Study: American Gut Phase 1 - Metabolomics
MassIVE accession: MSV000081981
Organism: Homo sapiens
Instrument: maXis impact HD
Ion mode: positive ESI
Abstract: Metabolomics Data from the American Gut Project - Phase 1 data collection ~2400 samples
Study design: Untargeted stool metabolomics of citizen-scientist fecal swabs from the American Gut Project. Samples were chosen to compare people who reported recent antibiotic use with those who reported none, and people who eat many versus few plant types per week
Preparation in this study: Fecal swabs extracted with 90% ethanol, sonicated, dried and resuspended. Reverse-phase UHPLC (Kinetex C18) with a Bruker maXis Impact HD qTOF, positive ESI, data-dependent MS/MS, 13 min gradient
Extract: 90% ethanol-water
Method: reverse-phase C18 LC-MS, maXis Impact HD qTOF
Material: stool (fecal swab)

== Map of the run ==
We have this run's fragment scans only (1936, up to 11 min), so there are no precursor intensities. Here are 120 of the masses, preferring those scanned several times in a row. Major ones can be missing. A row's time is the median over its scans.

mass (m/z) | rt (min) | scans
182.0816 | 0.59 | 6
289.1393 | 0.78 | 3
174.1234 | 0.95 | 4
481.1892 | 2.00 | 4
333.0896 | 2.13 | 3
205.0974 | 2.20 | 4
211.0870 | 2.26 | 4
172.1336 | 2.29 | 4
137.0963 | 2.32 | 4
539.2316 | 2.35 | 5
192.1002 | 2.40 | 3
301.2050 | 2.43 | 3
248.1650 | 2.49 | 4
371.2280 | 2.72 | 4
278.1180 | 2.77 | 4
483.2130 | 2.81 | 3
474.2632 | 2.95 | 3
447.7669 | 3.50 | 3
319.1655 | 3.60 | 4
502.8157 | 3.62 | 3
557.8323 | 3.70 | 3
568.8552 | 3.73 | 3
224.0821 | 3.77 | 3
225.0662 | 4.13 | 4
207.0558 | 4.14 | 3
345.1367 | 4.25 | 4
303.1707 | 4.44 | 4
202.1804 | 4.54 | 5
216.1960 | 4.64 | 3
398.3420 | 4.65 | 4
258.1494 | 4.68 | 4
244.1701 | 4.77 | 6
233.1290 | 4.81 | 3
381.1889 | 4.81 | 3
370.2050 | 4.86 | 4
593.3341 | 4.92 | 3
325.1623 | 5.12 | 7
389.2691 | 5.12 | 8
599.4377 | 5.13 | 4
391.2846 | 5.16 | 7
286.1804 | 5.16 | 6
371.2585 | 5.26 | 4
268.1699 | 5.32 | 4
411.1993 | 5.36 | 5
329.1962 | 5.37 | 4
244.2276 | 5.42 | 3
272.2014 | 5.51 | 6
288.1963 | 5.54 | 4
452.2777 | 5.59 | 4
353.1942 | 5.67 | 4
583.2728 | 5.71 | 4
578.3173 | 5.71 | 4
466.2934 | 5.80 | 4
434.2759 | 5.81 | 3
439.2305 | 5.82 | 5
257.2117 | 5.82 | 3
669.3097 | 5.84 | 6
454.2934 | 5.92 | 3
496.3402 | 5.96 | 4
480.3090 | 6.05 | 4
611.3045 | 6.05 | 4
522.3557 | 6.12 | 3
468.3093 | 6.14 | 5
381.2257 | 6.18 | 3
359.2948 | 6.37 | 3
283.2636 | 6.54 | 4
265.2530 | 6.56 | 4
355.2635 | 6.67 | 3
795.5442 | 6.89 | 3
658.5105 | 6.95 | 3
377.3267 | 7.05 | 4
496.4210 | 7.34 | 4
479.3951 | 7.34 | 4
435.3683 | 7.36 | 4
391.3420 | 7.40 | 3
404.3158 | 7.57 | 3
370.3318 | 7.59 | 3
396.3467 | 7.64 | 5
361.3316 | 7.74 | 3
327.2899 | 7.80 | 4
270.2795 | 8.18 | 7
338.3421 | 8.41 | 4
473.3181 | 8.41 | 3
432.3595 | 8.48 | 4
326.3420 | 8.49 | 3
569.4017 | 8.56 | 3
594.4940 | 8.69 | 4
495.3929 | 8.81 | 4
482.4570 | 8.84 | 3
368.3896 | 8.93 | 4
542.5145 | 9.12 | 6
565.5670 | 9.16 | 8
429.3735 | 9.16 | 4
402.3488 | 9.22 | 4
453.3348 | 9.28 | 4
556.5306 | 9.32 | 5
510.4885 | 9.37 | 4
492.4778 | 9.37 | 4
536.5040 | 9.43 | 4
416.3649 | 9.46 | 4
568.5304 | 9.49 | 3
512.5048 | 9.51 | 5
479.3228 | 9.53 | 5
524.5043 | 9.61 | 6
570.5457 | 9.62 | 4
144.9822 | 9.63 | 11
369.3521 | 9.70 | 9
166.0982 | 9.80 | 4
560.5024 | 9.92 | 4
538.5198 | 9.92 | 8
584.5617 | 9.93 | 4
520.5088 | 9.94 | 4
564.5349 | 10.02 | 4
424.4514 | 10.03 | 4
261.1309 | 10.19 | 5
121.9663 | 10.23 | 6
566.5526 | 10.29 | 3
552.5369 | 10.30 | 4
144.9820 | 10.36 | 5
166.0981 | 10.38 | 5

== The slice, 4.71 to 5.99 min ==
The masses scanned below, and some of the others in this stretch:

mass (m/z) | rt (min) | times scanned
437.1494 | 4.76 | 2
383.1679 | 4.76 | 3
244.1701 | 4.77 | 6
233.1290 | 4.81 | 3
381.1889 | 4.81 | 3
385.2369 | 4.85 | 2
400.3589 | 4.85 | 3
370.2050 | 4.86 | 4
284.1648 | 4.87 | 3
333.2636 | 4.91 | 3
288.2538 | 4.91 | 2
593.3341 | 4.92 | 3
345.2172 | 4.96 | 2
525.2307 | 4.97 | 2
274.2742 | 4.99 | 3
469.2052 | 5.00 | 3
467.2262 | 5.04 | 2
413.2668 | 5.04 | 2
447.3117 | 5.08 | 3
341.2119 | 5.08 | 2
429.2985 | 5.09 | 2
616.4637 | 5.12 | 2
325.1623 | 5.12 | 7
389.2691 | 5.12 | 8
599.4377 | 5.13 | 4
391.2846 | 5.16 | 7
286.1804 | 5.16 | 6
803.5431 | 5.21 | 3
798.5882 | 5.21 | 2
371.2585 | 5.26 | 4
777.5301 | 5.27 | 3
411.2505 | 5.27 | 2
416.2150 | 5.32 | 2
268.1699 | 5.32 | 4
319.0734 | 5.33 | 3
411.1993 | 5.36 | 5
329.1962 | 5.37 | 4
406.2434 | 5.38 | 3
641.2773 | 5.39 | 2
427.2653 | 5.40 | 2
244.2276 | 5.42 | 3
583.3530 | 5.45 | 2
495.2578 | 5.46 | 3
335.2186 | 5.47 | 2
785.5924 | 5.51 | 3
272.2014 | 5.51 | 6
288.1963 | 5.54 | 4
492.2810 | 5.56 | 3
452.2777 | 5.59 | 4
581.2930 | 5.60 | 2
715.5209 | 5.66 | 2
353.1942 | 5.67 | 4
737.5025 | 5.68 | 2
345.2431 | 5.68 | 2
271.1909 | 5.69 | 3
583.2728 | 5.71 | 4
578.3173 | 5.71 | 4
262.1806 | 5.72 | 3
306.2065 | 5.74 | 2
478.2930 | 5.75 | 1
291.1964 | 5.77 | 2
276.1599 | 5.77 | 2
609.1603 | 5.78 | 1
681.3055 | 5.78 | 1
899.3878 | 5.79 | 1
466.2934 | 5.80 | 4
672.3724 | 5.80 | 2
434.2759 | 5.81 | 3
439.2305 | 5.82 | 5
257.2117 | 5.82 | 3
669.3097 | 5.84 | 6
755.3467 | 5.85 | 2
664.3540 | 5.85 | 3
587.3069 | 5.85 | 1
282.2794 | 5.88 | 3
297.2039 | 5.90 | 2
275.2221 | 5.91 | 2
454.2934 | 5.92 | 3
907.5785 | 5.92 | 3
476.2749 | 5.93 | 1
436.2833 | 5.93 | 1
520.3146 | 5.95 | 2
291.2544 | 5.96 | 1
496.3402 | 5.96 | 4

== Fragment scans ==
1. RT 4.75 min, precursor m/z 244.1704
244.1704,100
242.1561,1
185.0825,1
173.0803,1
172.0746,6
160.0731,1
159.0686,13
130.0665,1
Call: C16H22NO+; most likely C16H21NO as [M+H]+. No structure assigned. This scan alone may not settle the call.
Fragment ions:
159.0686: C10H9NO+•
244.1704: precursor

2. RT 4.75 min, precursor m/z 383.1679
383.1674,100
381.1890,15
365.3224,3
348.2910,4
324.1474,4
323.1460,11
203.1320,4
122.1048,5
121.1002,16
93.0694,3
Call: Best ion formula, uncertain: C17H28NaO8+.

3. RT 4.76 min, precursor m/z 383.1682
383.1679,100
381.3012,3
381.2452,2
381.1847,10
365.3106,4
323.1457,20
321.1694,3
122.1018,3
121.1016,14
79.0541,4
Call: Best ion formula, uncertain: C17H28NaO8+.
Fragment ions:
79.0541: C6H7+
121.1016: C9H13+
323.1457: C15H24NaO6+ (loss of C2H4O2)
383.1679: precursor

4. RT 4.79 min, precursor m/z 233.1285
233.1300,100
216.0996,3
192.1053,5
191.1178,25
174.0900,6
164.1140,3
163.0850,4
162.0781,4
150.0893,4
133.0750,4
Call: Ion formula C13H17N2O2+; adduct and structure open.

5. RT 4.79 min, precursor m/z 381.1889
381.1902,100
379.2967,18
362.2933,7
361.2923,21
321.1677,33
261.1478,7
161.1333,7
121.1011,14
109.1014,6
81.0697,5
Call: Best ion formula, uncertain: C18H30NaO7+.
Fragment ions:
81.0697: C6H9+
109.1014: C8H13+
121.1011: C9H13+
161.1333: C12H17+
261.1478: C16H21O3+
321.1677: C16H26NaO5+ (loss of C2H4O2)
381.1902: precursor

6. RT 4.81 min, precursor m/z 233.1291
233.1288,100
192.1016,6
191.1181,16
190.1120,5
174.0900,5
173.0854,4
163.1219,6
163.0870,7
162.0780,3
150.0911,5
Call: Best ion formula, uncertain: C13H17N2O2+.
Fragment ions:
150.0911: C9H12NO+ (loss of C4H5NO)
162.0780: C9H10N2O+•
163.0870: C9H11N2O+ (loss of C4H6O)
191.1181: C11H15N2O+ (loss of C2H2O)
192.1016: C11H14NO2+ (loss of C2H3N)
233.1288: precursor

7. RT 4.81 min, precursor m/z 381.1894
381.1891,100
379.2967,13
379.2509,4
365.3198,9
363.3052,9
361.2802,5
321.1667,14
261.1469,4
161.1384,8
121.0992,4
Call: Best ion formula, uncertain: C18H30NaO7+. This scan alone may not settle the call.

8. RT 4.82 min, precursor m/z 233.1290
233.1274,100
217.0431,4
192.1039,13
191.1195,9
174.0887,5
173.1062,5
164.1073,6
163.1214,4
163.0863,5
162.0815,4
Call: Best ion formula, uncertain: C13H17N2O2+.

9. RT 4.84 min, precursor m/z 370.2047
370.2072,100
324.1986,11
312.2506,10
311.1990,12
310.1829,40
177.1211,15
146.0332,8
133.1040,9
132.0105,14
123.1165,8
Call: Losses from the precursor: CH2O2 to 324.1986, C2H4O2 to 310.1829. Low-mass fragments fit 123.1165 C9H15+. No formula scored well. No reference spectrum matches.

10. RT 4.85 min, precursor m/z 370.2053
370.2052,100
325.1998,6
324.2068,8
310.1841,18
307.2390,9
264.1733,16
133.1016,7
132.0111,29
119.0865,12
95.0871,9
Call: Best ion formula, uncertain: C19H32NO4S+. This scan alone may not settle the call.

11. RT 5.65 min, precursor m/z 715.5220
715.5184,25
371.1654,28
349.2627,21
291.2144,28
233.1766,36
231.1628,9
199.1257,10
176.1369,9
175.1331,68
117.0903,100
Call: [M+H]+ of C36H74O13; best candidate, uncertain: PPG (12), CC(O)COC(C)COC(C)COC(C)COC(C)COC(C)COC(C)COC(C)COC(C)COC(C)COC(C)COC(C)CO. Likely class: Organooxygen compounds. This scan alone may not settle the call.
Possible structures for C36H74O13 [M+H]+ (probability):
PPG (12), CC(O)COC(C)COC(C)COC(C)COC(C)COC(C)COC(C)COC(C)COC(C)COC(C)COC(C)COC(C)CO: 0.59
not listed: 0.41
Fragment ions:
117.0903: C6H13O2+
175.1331: C9H19O3+
715.5184: precursor

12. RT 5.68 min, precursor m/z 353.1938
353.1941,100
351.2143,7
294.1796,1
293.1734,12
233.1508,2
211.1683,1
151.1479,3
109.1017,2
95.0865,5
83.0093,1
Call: Ion formula C17H30NaO6+; adduct and structure open. This scan alone may not settle the call.
Fragment ions:
95.0865: C7H11+
109.1017: C8H13+
151.1479: C11H19+
233.1508: C13H22NaO2+ (loss of C4H8O4)
293.1734: C15H26NaO4+ (loss of C2H4O2)
353.1941: precursor

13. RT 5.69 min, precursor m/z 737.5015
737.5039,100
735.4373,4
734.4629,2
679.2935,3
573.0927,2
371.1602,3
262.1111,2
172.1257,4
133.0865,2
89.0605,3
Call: Elutes with scan 11, and the two masses fit one molecule, C36H74O13, as [M+H]+ there and [M+Na]+ here. The ion is then C36H74NaO13+.

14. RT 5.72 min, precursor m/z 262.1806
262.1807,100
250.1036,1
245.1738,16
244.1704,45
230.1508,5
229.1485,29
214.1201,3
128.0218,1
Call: Ion formula C16H24NO2+; adduct and structure open. This scan alone may not settle the call.

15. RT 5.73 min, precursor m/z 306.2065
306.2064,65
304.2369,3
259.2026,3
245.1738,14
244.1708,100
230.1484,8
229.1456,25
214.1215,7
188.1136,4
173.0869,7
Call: C18H28NO3+; most likely C18H27NO3 as [M+H]+. No structure assigned. This scan alone may not settle the call.
Possible structures for C18H27NO3 [M+H]+ (probability):
Droxypropine, CCC(=O)C1(c2ccccc2)CCN(CCOCCO)CC1: 0.38
not listed: 0.62
Fragment ions:
229.1456: C15H19NO+•
244.1708: C16H22NO+ (loss of C2H6O2)
306.2064: precursor

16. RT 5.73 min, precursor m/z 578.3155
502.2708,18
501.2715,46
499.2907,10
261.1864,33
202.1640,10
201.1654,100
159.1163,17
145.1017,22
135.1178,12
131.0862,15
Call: Best ion formula, uncertain: C27H48NO12+. This scan alone may not settle the call.

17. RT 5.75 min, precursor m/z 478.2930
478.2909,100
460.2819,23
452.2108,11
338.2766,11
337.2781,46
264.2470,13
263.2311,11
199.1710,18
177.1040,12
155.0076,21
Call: Best ion formula, uncertain: C23H45NO7P+.

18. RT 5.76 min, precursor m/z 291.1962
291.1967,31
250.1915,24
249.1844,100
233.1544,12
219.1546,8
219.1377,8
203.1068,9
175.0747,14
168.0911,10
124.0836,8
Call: C18H27O3+; most likely C18H26O3 as [M+H]+. No structure assigned.
Possible structures for C18H26O3 [M+H]+ (probability):
Octinoxate, CCCCC(CC)COC(=O)C=Cc1ccc(OC)cc1: 0.36
COc1cc(C)c(OC(C)=O)c2c1C(C)CCC2C(C)C: 0.03
not listed: 0.61
Fragment ions:
175.0747: C11H11O2+ (loss of C7H16O)
203.1068: C13H15O2+ (loss of C5H12O)
219.1377: C14H19O2+ (loss of C4H8O)
233.1544: C15H21O2+ (loss of C3H6O)
249.1844: C16H25O2+ (loss of C2H2O)
291.1967: precursor

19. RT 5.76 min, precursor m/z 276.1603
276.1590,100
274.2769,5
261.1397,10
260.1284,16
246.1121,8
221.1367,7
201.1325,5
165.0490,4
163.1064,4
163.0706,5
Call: Ion formula C16H22NO3+; adduct and structure open. This scan alone may not settle the call.

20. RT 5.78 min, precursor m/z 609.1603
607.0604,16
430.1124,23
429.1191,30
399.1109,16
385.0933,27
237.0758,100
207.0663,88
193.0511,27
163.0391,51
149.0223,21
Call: Best ion formula, uncertain: C31H29O13+.
Fragment ions:
163.0391: C9H7O3+
207.0663: C11H11O4+
237.0758: C12H13O5+
385.0933: C20H17O8+
429.1191: C22H21O9+ (loss of C9H8O4)
430.1124: C18H22O12+•

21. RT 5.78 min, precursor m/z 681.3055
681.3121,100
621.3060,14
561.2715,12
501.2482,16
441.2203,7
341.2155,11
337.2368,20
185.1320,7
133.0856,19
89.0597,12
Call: Low-mass fragments fit 89.0597 C4H9O2+. Commonly read as 89.0597 (polyethylene glycol unit), though other structures fit. No formula scored well. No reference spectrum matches.

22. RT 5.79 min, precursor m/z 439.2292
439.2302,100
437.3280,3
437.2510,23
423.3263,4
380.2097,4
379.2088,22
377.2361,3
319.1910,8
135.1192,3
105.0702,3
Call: Best ion formula, uncertain: C21H36NaO8+. This scan alone may not settle the call.

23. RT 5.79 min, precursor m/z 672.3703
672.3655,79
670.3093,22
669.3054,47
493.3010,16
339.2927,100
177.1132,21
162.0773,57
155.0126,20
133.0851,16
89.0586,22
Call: Low-mass fragments fit 162.0773 C7H8N5+. No formula scored well. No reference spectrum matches.

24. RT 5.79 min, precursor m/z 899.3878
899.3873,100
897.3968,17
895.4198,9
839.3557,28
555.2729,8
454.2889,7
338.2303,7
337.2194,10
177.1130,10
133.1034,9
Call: Best ion formula, uncertain: C41H64NaO20+. This scan alone may not settle the call.

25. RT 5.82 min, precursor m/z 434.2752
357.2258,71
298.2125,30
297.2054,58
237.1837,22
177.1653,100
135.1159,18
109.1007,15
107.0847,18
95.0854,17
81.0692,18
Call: Best ion formula, uncertain: C21H40NO8+. This scan alone may not settle the call.

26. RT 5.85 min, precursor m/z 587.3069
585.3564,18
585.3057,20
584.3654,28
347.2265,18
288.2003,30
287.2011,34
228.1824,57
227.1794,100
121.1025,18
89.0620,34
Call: Best ion formula, uncertain: C29H47O12+. This scan alone may not settle the call. Some main peaks are unassigned, so the spectrum may be mixed.

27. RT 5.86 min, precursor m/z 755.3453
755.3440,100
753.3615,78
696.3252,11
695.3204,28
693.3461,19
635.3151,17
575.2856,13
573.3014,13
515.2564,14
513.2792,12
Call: No formula scored well. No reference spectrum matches.

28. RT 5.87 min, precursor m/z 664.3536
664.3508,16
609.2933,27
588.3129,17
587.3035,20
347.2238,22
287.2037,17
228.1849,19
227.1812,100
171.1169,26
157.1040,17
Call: Best ion formula, uncertain: C31H54NO14+. Another ion of the same compound would help confirm this.

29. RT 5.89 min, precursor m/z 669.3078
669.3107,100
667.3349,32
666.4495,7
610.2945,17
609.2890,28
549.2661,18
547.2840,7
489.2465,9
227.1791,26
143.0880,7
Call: Best ion formula, uncertain: C31H50NaO14+.
Fragment ions:
227.1791: C17H23+
489.2465: C25H38NaO8+ (loss of C6H12O6)
549.2661: C27H42NaO10+ (loss of C4H8O4)
609.2890: C29H46NaO12+ (loss of C2H4O2)
610.2945: C29H47NaO12+•
669.3107: precursor

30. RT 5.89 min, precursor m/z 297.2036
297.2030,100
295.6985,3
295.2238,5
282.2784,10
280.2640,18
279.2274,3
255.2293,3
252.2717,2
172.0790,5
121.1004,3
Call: Ion formula C15H30NaO4+; adduct and structure open. Another ion of the same compound would help confirm this.

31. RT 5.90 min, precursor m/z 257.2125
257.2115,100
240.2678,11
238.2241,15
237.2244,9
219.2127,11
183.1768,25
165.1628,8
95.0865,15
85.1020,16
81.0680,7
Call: Best ion formula, uncertain: C15H29O3+. This scan alone may not settle the call.

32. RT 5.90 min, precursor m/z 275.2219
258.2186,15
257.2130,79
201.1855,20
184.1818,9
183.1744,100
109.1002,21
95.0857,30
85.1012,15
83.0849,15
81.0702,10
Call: Probably MG 12:0, C15H30O4, as [M+H]+.
Fragment ions:
81.0702: C6H9+
83.0849: C6H11+ (loss of C9H20O4)
85.1012: C6H13+ (loss of C9H18O4)
95.0857: C7H11+
183.1744: C12H23O+ (loss of C3H8O3)
201.1855: C12H25O2+ (loss of C3H6O2)

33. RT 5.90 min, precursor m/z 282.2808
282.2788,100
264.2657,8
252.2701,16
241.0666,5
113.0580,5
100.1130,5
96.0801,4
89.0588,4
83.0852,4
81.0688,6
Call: Losses from the precursor: CH2O to 252.2701. No formula scored well. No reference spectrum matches.

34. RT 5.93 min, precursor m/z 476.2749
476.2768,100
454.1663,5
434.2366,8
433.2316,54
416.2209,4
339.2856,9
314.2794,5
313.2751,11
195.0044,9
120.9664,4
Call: Tentatively the lipid LPE 16:0 (C21H44NO7P, [M+Na]+).
Fragment ions:
313.2751: C19H37O3+ (loss of C2H7NNaO4P)
433.2316: C19H39NaO7P+ (loss of C2H5N)
476.2768: precursor

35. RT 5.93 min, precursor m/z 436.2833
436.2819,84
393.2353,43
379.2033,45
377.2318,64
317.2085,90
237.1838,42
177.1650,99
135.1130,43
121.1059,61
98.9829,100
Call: Low-mass fragments fit 135.1130 C5H15N2O2+. No formula scored well. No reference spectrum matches.

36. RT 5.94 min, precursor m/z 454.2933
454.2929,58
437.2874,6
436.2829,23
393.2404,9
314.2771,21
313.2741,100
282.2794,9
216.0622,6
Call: Elutes with scan 34, and the two masses fit one molecule, C21H44NO7P, as [M+Na]+ there and [M+H]+ here. Fragments are those of a lysophosphatidylethanolamine. Mass fits LPE 16:0, C21H44NO7P, as [M+H]+.
Fragment ions:
282.2794: C18H36NO+ (loss of C3H9O6P)
313.2741: C19H37O3+ (loss of C2H8NO4P)
393.2404: C19H38O6P+ (loss of C2H7NO)
436.2829: C21H43NO6P+ (loss of H2O)
454.2929: precursor

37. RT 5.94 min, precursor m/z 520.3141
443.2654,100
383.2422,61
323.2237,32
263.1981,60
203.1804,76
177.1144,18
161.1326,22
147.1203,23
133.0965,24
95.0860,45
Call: Best ion formula, uncertain: C25H46NO10+. This scan alone may not settle the call.
Fragment ions:
95.0860: C7H11+
161.1326: C12H17+
177.1144: C11H15NO+•
203.1804: C15H23+
323.2237: C22H29NO+•
383.2422: C21H35O6+ (loss of C4H11NO4)
443.2654: C23H39O8+ (loss of C2H7NO2)

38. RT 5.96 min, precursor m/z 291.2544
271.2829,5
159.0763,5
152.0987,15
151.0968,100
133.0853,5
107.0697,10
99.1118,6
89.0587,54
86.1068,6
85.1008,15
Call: C16H35O4+; most likely C16H34O4 as [M+H]+. No structure assigned. This scan alone may not settle the call.
Possible structures for C16H34O4 [M+H]+ (probability):
2-[2-(2-decoxyethoxy)ethoxy]ethanol, CCCCCCCCCCOCCOCCOCCO: 0.31
not listed: 0.69
Fragment ions:
85.1008: C6H13+
107.0697: C4H11O3+ (loss of C12H24O)
151.0968: C6H15O4+ (loss of C10H20)

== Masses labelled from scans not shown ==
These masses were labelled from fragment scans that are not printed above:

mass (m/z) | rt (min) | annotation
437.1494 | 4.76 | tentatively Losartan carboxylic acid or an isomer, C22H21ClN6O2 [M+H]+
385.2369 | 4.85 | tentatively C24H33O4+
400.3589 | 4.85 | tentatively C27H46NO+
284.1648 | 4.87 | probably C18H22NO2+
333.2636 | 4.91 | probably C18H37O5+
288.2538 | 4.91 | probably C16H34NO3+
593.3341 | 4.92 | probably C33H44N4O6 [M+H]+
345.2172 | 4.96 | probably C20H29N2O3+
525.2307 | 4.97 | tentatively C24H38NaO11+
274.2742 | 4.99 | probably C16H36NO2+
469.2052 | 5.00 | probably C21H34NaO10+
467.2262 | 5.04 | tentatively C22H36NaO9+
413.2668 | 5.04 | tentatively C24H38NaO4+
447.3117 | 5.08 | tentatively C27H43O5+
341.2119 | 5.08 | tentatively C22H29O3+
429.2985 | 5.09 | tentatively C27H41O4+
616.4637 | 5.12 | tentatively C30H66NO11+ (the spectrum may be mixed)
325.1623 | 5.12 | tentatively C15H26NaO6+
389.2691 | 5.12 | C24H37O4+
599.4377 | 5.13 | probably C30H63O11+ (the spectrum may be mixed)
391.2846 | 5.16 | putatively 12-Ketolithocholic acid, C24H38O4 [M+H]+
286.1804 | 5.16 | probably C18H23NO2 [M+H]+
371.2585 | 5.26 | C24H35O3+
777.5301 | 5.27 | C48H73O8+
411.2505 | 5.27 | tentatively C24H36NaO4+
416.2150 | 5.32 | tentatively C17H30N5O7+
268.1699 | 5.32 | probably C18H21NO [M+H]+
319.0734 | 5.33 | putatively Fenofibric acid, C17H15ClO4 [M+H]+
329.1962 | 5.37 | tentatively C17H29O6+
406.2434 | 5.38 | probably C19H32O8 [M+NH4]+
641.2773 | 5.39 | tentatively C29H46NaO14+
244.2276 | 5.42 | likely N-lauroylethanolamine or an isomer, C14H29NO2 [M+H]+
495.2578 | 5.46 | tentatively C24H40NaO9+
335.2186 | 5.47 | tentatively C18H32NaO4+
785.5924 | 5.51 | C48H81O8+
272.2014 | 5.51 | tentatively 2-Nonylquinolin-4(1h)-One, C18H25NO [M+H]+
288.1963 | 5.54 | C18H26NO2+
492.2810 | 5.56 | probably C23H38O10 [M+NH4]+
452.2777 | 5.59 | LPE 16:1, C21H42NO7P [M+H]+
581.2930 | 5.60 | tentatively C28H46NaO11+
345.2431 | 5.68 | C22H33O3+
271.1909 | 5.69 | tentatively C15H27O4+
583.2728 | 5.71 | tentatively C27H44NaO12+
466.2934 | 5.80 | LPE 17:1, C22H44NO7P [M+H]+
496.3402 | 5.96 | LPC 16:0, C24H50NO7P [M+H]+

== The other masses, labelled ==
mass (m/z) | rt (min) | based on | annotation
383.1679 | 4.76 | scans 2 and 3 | tentatively C17H28NaO8+
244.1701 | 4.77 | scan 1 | probably C16H21NO [M+H]+
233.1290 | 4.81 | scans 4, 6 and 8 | probably C13H17N2O2+
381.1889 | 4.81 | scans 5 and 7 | tentatively C18H30NaO7+
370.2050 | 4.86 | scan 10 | tentatively C19H32NO4S+
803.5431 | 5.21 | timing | probably [2M+Na]+ of the molecule that gives 391.2846 (putatively 12-Ketolithocholic acid)
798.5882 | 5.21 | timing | probably [2M+NH4]+ of the molecule that gives 391.2846 (putatively 12-Ketolithocholic acid)
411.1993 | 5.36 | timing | probably [M+Na]+ of the molecule that gives 406.2434 (C19H32O8)
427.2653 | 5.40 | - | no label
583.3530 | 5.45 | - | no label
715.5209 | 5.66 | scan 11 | tentatively PPG (12), C36H74O13 [M+H]+, usually a lab contaminant
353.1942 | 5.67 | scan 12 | probably C17H30NaO6+
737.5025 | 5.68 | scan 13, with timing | probably [M+Na]+ of the molecule that gives 715.5209 (tentatively PPG (12)), usually a lab contaminant
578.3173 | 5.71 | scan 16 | tentatively C27H48NO12+
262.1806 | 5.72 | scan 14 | probably C16H24NO2+
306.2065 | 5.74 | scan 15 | probably C18H27NO3 [M+H]+
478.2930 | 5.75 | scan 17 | tentatively C23H45NO7P+
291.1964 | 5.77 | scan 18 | probably C18H26O3 [M+H]+
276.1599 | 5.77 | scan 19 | probably C16H22NO3+
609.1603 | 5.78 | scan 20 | tentatively C31H29O13+
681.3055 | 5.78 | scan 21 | no label
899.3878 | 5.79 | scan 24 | tentatively C41H64NaO20+
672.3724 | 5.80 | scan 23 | no label
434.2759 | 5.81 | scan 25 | tentatively C21H40NO8+
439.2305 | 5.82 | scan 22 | tentatively C21H36NaO8+
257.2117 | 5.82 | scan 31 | tentatively C15H29O3+
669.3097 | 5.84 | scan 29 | tentatively C31H50NaO14+
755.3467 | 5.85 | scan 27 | no label
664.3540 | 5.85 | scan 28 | tentatively C31H54NO14+
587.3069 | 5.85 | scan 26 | tentatively C29H47O12+ (the spectrum may be mixed)
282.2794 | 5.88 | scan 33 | no label
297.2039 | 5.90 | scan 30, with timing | probably [M+Na]+ of the molecule that gives 275.2221 (likely MG 12:0)
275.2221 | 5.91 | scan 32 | likely MG 12:0, C15H30O4 [M+H]+
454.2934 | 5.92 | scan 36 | LPE 16:0, C21H44NO7P [M+H]+
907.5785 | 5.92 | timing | probably [2M+H]+ of the molecule that gives 454.2934 (LPE 16:0)
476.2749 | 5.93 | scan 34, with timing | probably [M+Na]+ of the molecule that gives 454.2934 (LPE 16:0)
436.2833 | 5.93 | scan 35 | no label
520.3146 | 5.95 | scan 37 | tentatively C25H46NO10+
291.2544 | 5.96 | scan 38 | probably C16H34O4 [M+H]+

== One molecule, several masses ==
- At 5.16 min, 3 masses probably come from one molecule, putatively 12-Ketolithocholic acid (C24H38O4): 391.2846 [M+H]+, 803.5431 [2M+Na]+ and 798.5882 [2M+NH4]+.
- At 5.38 min, 2 masses probably come from one molecule, C19H32O8: 406.2434 [M+NH4]+ and 411.1993 [M+Na]+.
- At 5.66 min, 2 masses probably come from one molecule, tentatively PPG (12) (C36H74O13), usually a lab contaminant: 715.5209 [M+H]+ and 737.5025 [M+Na]+.
- At 5.91 min, 2 masses probably come from one molecule, likely MG 12:0 (C15H30O4): 275.2221 [M+H]+ and 297.2039 [M+Na]+.
- At 5.92 min, 3 masses probably come from one molecule, LPE 16:0 (C21H44NO7P): 454.2934 [M+H]+, 476.2749 [M+Na]+ and 907.5785 [2M+H]+.